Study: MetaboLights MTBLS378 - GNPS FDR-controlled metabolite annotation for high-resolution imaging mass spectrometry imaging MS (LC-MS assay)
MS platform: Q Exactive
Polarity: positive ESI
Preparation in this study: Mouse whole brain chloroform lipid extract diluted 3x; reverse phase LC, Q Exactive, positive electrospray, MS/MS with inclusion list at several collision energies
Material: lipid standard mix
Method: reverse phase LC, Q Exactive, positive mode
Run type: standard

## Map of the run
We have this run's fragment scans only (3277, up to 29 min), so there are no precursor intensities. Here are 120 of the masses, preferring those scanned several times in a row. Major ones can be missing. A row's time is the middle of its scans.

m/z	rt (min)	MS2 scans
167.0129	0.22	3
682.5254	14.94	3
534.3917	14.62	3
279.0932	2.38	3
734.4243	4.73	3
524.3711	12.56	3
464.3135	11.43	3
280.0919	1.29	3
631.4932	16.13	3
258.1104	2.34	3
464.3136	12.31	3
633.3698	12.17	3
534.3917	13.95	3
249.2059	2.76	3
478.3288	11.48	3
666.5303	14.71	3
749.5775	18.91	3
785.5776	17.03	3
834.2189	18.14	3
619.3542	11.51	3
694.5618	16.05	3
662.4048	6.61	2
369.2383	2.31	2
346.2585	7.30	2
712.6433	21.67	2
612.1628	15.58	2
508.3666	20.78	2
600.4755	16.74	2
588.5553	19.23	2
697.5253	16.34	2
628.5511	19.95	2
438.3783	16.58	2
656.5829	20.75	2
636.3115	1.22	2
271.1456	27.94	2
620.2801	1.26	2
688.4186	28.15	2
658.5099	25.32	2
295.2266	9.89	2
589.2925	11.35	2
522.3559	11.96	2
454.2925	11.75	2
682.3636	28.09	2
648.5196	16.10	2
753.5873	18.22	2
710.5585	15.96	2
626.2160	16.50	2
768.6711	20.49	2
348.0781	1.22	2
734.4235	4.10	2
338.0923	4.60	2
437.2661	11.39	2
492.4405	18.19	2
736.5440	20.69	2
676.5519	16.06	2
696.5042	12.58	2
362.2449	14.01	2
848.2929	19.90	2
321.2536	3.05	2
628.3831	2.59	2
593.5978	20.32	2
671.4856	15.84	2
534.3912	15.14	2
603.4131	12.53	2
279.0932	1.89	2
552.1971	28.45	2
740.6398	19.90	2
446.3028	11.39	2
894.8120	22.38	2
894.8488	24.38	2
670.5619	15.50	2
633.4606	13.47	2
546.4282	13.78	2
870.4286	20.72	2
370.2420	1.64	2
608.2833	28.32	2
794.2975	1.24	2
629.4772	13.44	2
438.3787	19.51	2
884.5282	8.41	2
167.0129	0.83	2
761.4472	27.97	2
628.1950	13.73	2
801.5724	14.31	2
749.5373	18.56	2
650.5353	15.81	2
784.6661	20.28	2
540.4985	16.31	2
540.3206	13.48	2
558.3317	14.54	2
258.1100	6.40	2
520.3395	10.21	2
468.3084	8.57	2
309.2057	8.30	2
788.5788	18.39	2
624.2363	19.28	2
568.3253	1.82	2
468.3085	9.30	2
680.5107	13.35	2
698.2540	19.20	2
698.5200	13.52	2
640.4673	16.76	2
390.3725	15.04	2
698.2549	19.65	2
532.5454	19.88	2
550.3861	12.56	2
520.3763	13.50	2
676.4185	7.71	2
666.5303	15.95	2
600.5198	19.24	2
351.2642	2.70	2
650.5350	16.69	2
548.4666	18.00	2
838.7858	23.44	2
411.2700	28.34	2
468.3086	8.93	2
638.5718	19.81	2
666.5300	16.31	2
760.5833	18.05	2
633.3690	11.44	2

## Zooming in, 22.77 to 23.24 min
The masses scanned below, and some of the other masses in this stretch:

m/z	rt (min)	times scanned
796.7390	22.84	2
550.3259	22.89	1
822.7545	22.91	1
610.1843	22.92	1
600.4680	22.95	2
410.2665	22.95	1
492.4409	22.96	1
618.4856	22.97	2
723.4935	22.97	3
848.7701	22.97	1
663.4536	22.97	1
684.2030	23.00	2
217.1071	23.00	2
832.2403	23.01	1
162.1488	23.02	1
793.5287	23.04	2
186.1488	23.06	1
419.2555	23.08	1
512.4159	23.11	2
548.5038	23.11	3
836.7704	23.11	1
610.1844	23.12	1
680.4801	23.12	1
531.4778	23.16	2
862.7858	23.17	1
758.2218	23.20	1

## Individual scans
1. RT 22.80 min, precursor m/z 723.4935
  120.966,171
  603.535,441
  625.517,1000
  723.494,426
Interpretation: Ion C39H73NaO8P+, likely [M+Na]+ of C39H73O8P; structure open. Confidence 0.97. Class: Glycerophospholipids.
Assigned peaks:
723.494 precursor
625.517 C39H70NaO4+ (H3PO4 lost)
603.535 C37H72NaO4+

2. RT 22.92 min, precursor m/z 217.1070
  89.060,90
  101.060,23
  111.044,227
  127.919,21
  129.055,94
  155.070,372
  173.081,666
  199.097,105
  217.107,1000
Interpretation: [M+H]+ of C10H16O5; best candidate, uncertain: Lactone G (AA-DEG), O=C1CCCCC(=O)OCCOCCO1. This scan alone may not settle the call. Confidence 0.58.
Assigned peaks:
217.107 precursor
199.097 C10H15O4+ (H2O lost)
173.081 C8H13O4+ (C2H4O lost)
155.070 C8H11O3+ (C2H6O2 lost)
129.055 C6H9O3+ (C4H8O2 lost)
111.044 C6H7O2+
89.060 C4H9O2+
Ranked candidates for C10H16O5 [M+H]+:
0.58 Lactone G (AA-DEG), O=C1CCCCC(=O)OCCOCCO1
0.42 not listed

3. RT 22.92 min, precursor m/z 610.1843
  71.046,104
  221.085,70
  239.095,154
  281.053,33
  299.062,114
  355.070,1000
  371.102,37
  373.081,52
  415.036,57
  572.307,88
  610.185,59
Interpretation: Likely siloxane background ion. Confidence 0.95.

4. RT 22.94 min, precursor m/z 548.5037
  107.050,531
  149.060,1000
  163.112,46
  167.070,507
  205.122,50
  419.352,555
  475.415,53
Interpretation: [M+NH4]+ of C35H62O3; probably Irganox 1076, CCCCCCCCCCCCCCCCCCOC(=O)CCc1cc(C(C)(C)C)c(O)c(C(C)(C)C)c1 or a near isomer. Confidence 0.73. Class: Fatty Acyls.
Assigned peaks:
475.415 C31H55O3+ (C4H11N lost)
419.352 C27H47O3+
205.122 C13H17O2+
167.070 C9H11O3+
163.112 C11H15O+
149.060 C9H9O2+
107.050 C7H7O+

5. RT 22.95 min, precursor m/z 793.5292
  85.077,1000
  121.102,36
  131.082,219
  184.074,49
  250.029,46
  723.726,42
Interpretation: Small ions: 131.082 C5H11N2O2+, 85.077 C4H9N2+.

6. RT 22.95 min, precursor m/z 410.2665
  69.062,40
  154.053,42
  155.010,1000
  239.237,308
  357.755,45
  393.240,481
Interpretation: Ranked ion formulas (unconfirmed): C19H41NO6P+ 0.71; C24H37NNaO3+ 0.09. Under C19H41NO6P+: fragment formulas: 393.240 C19H38O6P+, 239.237 C16H31O+, 155.010 C3H8O5P+. Losses from the precursor: NH3 to 393.240.

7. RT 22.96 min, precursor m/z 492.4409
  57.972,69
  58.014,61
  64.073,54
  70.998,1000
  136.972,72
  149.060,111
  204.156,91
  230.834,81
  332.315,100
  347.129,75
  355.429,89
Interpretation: Tentative composition C31H58NO3+. Another ion of the same compound would help confirm this. Some main peaks are unassigned, so the spectrum may be mixed.

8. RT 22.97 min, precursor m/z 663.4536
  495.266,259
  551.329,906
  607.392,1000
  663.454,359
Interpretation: [M+H]+ of C42H63O4P, probably Tris(2,4-di-tert-butylphenyl)phosphate, CC(C)(C)c1ccc(OP(=O)(Oc2ccc(C(C)(C)C)cc2C(C)(C)C)Oc2ccc(C(C)(C)C)cc2C(C)(C)C)c(C(C)(C)C)c1. Confidence 0.78. Class: Organic phosphoric acids and derivatives.
Assigned peaks:
663.454 precursor
607.392 C38H56O4P+ (C4H8 lost)
551.329 C34H48O4P+
495.266 C30H40O4P+
Ranked candidates for C42H63O4P [M+H]+:
0.78 Tris(2,4-di-tert-butylphenyl)phosphate, CC(C)(C)c1ccc(OP(=O)(Oc2ccc(C(C)(C)C)cc2C(C)(C)C)Oc2ccc(C(C)(C)C)cc2C(C)(C)C)c(C(C)(C)C)c1
0.22 not listed

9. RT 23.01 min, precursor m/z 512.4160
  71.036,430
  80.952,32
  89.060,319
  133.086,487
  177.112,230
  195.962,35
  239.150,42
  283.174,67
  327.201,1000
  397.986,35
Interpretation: Composition C26H58NO8+; not identified further. Confidence 0.99. Class: Organooxygen compounds.
Assigned peaks:
239.150 C10H23O6+
177.112 C8H17O4+
133.086 C6H13O3+
89.060 C4H9O2+

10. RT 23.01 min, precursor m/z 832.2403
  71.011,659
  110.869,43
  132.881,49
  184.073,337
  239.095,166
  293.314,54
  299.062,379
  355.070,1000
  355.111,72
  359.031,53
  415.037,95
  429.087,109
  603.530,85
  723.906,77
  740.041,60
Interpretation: Likely siloxane background ion. This scan alone may not settle the call. Confidence 0.93.

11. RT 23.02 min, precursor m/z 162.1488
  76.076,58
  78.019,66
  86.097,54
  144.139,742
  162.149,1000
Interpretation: Ion C8H20NO2+, likely [M+H]+ of C8H19NO2; structure open. Confidence 0.89.
Assigned peaks:
162.149 precursor
144.139 C8H18NO+ (H2O lost)
86.097 C5H12N+ (C3H8O2 lost)
76.076 C3H10NO+ (C5H10O lost)

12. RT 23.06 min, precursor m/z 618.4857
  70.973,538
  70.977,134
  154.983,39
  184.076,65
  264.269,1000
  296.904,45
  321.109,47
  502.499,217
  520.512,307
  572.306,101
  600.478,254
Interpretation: Probably CerP 34:1;O2, C34H68NO6P, as [M+H]+. This scan alone may not settle the call. Confidence 0.74.
Assigned peaks:
600.478 C34H67NO5P+ (H2O lost)
520.512 C34H66NO2+ (H3PO4 lost)
264.269 C18H34N+

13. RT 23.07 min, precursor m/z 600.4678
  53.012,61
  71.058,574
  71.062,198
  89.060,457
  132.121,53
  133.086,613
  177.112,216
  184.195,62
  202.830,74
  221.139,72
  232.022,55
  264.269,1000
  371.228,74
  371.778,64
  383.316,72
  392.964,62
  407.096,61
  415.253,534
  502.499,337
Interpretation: Tentative composition C30H66NO10+. Confidence 0.88.
Assigned peaks:
371.228 C16H35O9+
264.269 C18H34N+
221.139 C10H21O5+
177.112 C8H17O4+
133.086 C6H13O3+
89.060 C4H9O2+

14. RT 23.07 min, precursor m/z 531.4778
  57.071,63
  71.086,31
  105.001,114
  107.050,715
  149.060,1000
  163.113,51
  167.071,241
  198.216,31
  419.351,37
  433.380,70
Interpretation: [M+H]+ of C35H62O3; probably Irganox 1076, CCCCCCCCCCCCCCCCCCOC(=O)CCc1cc(C(C)(C)C)c(O)c(C(C)(C)C)c1 or a near isomer. Confidence 0.75.
Assigned peaks:
167.071 C9H11O3+
163.113 C11H15O+
149.060 C9H9O2+
107.050 C7H7O+
57.071 C4H9+

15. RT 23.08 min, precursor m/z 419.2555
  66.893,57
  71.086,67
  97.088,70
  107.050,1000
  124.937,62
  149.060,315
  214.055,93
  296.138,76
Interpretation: Ranked ion formulas (unconfirmed): C21H40O6P+ 0.44. Small ions: 107.050 C7H7O+, 71.086 C5H11+.

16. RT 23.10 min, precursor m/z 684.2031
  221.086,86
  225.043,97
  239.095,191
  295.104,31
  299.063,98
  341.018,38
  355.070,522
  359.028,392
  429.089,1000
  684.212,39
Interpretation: Likely siloxane background ion. Confidence 0.95.

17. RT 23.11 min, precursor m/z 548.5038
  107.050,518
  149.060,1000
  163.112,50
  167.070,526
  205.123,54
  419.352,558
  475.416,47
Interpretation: Irganox 1076, CCCCCCCCCCCCCCCCCCOC(=O)CCc1cc(C(C)(C)C)c(O)c(C(C)(C)C)c1 or a close isomer (C35H62O3, [M+NH4]+). Confidence 0.91. Class: Fatty Acyls.
Assigned peaks:
475.416 C31H55O3+ (C4H11N lost)
419.352 C27H47O3+
205.123 C13H17O2+
167.070 C9H11O3+
163.112 C11H15O+
149.060 C9H9O2+
107.050 C7H7O+
Ranked candidates for C35H62O3 [M+NH4]+:
0.40 Irganox 1076, CCCCCCCCCCCCCCCCCCOC(=O)CCc1cc(C(C)(C)C)c(O)c(C(C)(C)C)c1
0.60 not listed

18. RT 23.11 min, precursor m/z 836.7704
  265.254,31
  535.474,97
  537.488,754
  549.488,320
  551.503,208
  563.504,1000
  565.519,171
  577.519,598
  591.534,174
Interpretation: [M+NH4]+ of TG 49:1, C52H98O6 (rule-based lipid annotation).
Assigned peaks:
591.534 C38H71O4+
577.519 C37H69O4+
565.519 C36H69O4+
563.504 C36H67O4+
551.503 C35H67O4+
549.488 C35H65O4+
537.488 C34H65O4+
535.474 C34H63O4+

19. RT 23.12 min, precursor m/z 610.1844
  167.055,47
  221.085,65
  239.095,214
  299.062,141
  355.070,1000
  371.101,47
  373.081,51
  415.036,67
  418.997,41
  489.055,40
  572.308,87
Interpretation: Likely siloxane background ion. Confidence 0.95.

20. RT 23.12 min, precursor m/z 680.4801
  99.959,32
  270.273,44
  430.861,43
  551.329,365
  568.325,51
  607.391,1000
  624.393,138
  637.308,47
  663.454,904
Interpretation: Ranked ion formulas (unconfirmed): C42H67NO4P+ 0.79. Under C42H67NO4P+: fragments: 663.454 C42H64O4P+, 607.391 C38H56O4P+, 551.329 C34H48O4P+. Losses from the precursor: NH3 to 663.454.

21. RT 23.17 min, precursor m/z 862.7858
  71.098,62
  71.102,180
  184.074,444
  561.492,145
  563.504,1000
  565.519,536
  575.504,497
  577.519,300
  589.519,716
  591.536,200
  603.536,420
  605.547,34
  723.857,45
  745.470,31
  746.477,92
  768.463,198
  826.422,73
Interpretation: Level 3: TG 51:2 | C54H100O6 | [M+NH4]+.
Assigned peaks:
603.536 C39H71O4+
591.536 C38H71O4+
589.519 C38H69O4+
577.519 C37H69O4+
575.504 C37H67O4+
565.519 C36H69O4+
563.504 C36H67O4+

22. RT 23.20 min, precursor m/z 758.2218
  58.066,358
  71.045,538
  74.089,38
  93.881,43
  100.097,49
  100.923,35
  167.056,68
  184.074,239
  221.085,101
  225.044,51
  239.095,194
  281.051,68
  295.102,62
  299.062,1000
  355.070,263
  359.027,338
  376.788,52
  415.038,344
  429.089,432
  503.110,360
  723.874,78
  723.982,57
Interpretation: Likely siloxane background ion. Confidence 0.95.

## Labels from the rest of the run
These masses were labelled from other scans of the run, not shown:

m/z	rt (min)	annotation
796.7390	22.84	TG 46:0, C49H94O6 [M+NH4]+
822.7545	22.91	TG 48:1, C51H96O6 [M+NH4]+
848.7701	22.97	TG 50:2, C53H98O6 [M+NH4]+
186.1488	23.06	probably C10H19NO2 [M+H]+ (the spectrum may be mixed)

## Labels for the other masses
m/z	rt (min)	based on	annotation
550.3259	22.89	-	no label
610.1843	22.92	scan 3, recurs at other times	probably a siloxane background ion (perhaps background, or a peak's tail)
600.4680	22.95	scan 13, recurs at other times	tentatively C30H66NO10+ (perhaps background, or a peak's tail)
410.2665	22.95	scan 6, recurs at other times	no label (perhaps background, or a peak's tail)
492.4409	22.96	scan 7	tentatively C31H58NO3+ (the spectrum may be mixed)
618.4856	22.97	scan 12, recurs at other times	likely CerP 34:1;O2, C34H68NO6P [M+H]+ (perhaps background, or a peak's tail)
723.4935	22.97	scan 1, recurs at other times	probably C39H73O8P [M+Na]+ (perhaps background, or a peak's tail)
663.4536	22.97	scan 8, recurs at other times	likely Tris(2,4-di-tert-butylphenyl)phosphate, C42H63O4P [M+H]+, usually a lab contaminant (perhaps background, or a peak's tail)
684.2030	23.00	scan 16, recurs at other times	probably a siloxane background ion (perhaps background, or a peak's tail)
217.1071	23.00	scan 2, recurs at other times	tentatively Lactone G (AA-DEG), C10H16O5 [M+H]+, usually a lab contaminant (perhaps background, or a peak's tail)
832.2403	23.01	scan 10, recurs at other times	probably a siloxane background ion (perhaps background, or a peak's tail)
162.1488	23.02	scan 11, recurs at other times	probably C8H19NO2 [M+H]+ (perhaps background, or a peak's tail)
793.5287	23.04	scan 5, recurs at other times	no label (perhaps background, or a peak's tail)
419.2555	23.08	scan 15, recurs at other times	no label (perhaps background, or a peak's tail)
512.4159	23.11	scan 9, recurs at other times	C26H58NO8+ (perhaps background, or a peak's tail)
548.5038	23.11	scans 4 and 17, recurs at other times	likely Irganox 1076 or an isomer, C35H62O3 [M+NH4]+, usually a lab contaminant (perhaps background, or a peak's tail)
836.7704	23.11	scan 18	TG 49:1, C52H98O6 [M+NH4]+
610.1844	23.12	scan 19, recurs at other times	probably a siloxane background ion (perhaps background, or a peak's tail)
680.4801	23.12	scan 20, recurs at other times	no label (perhaps background, or a peak's tail)
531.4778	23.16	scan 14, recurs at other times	likely Irganox 1076 or an isomer, C35H62O3 [M+H]+, usually a lab contaminant (perhaps background, or a peak's tail)
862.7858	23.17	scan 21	TG 51:2, C54H100O6 [M+NH4]+
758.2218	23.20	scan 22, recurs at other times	probably a siloxane background ion (perhaps background, or a peak's tail)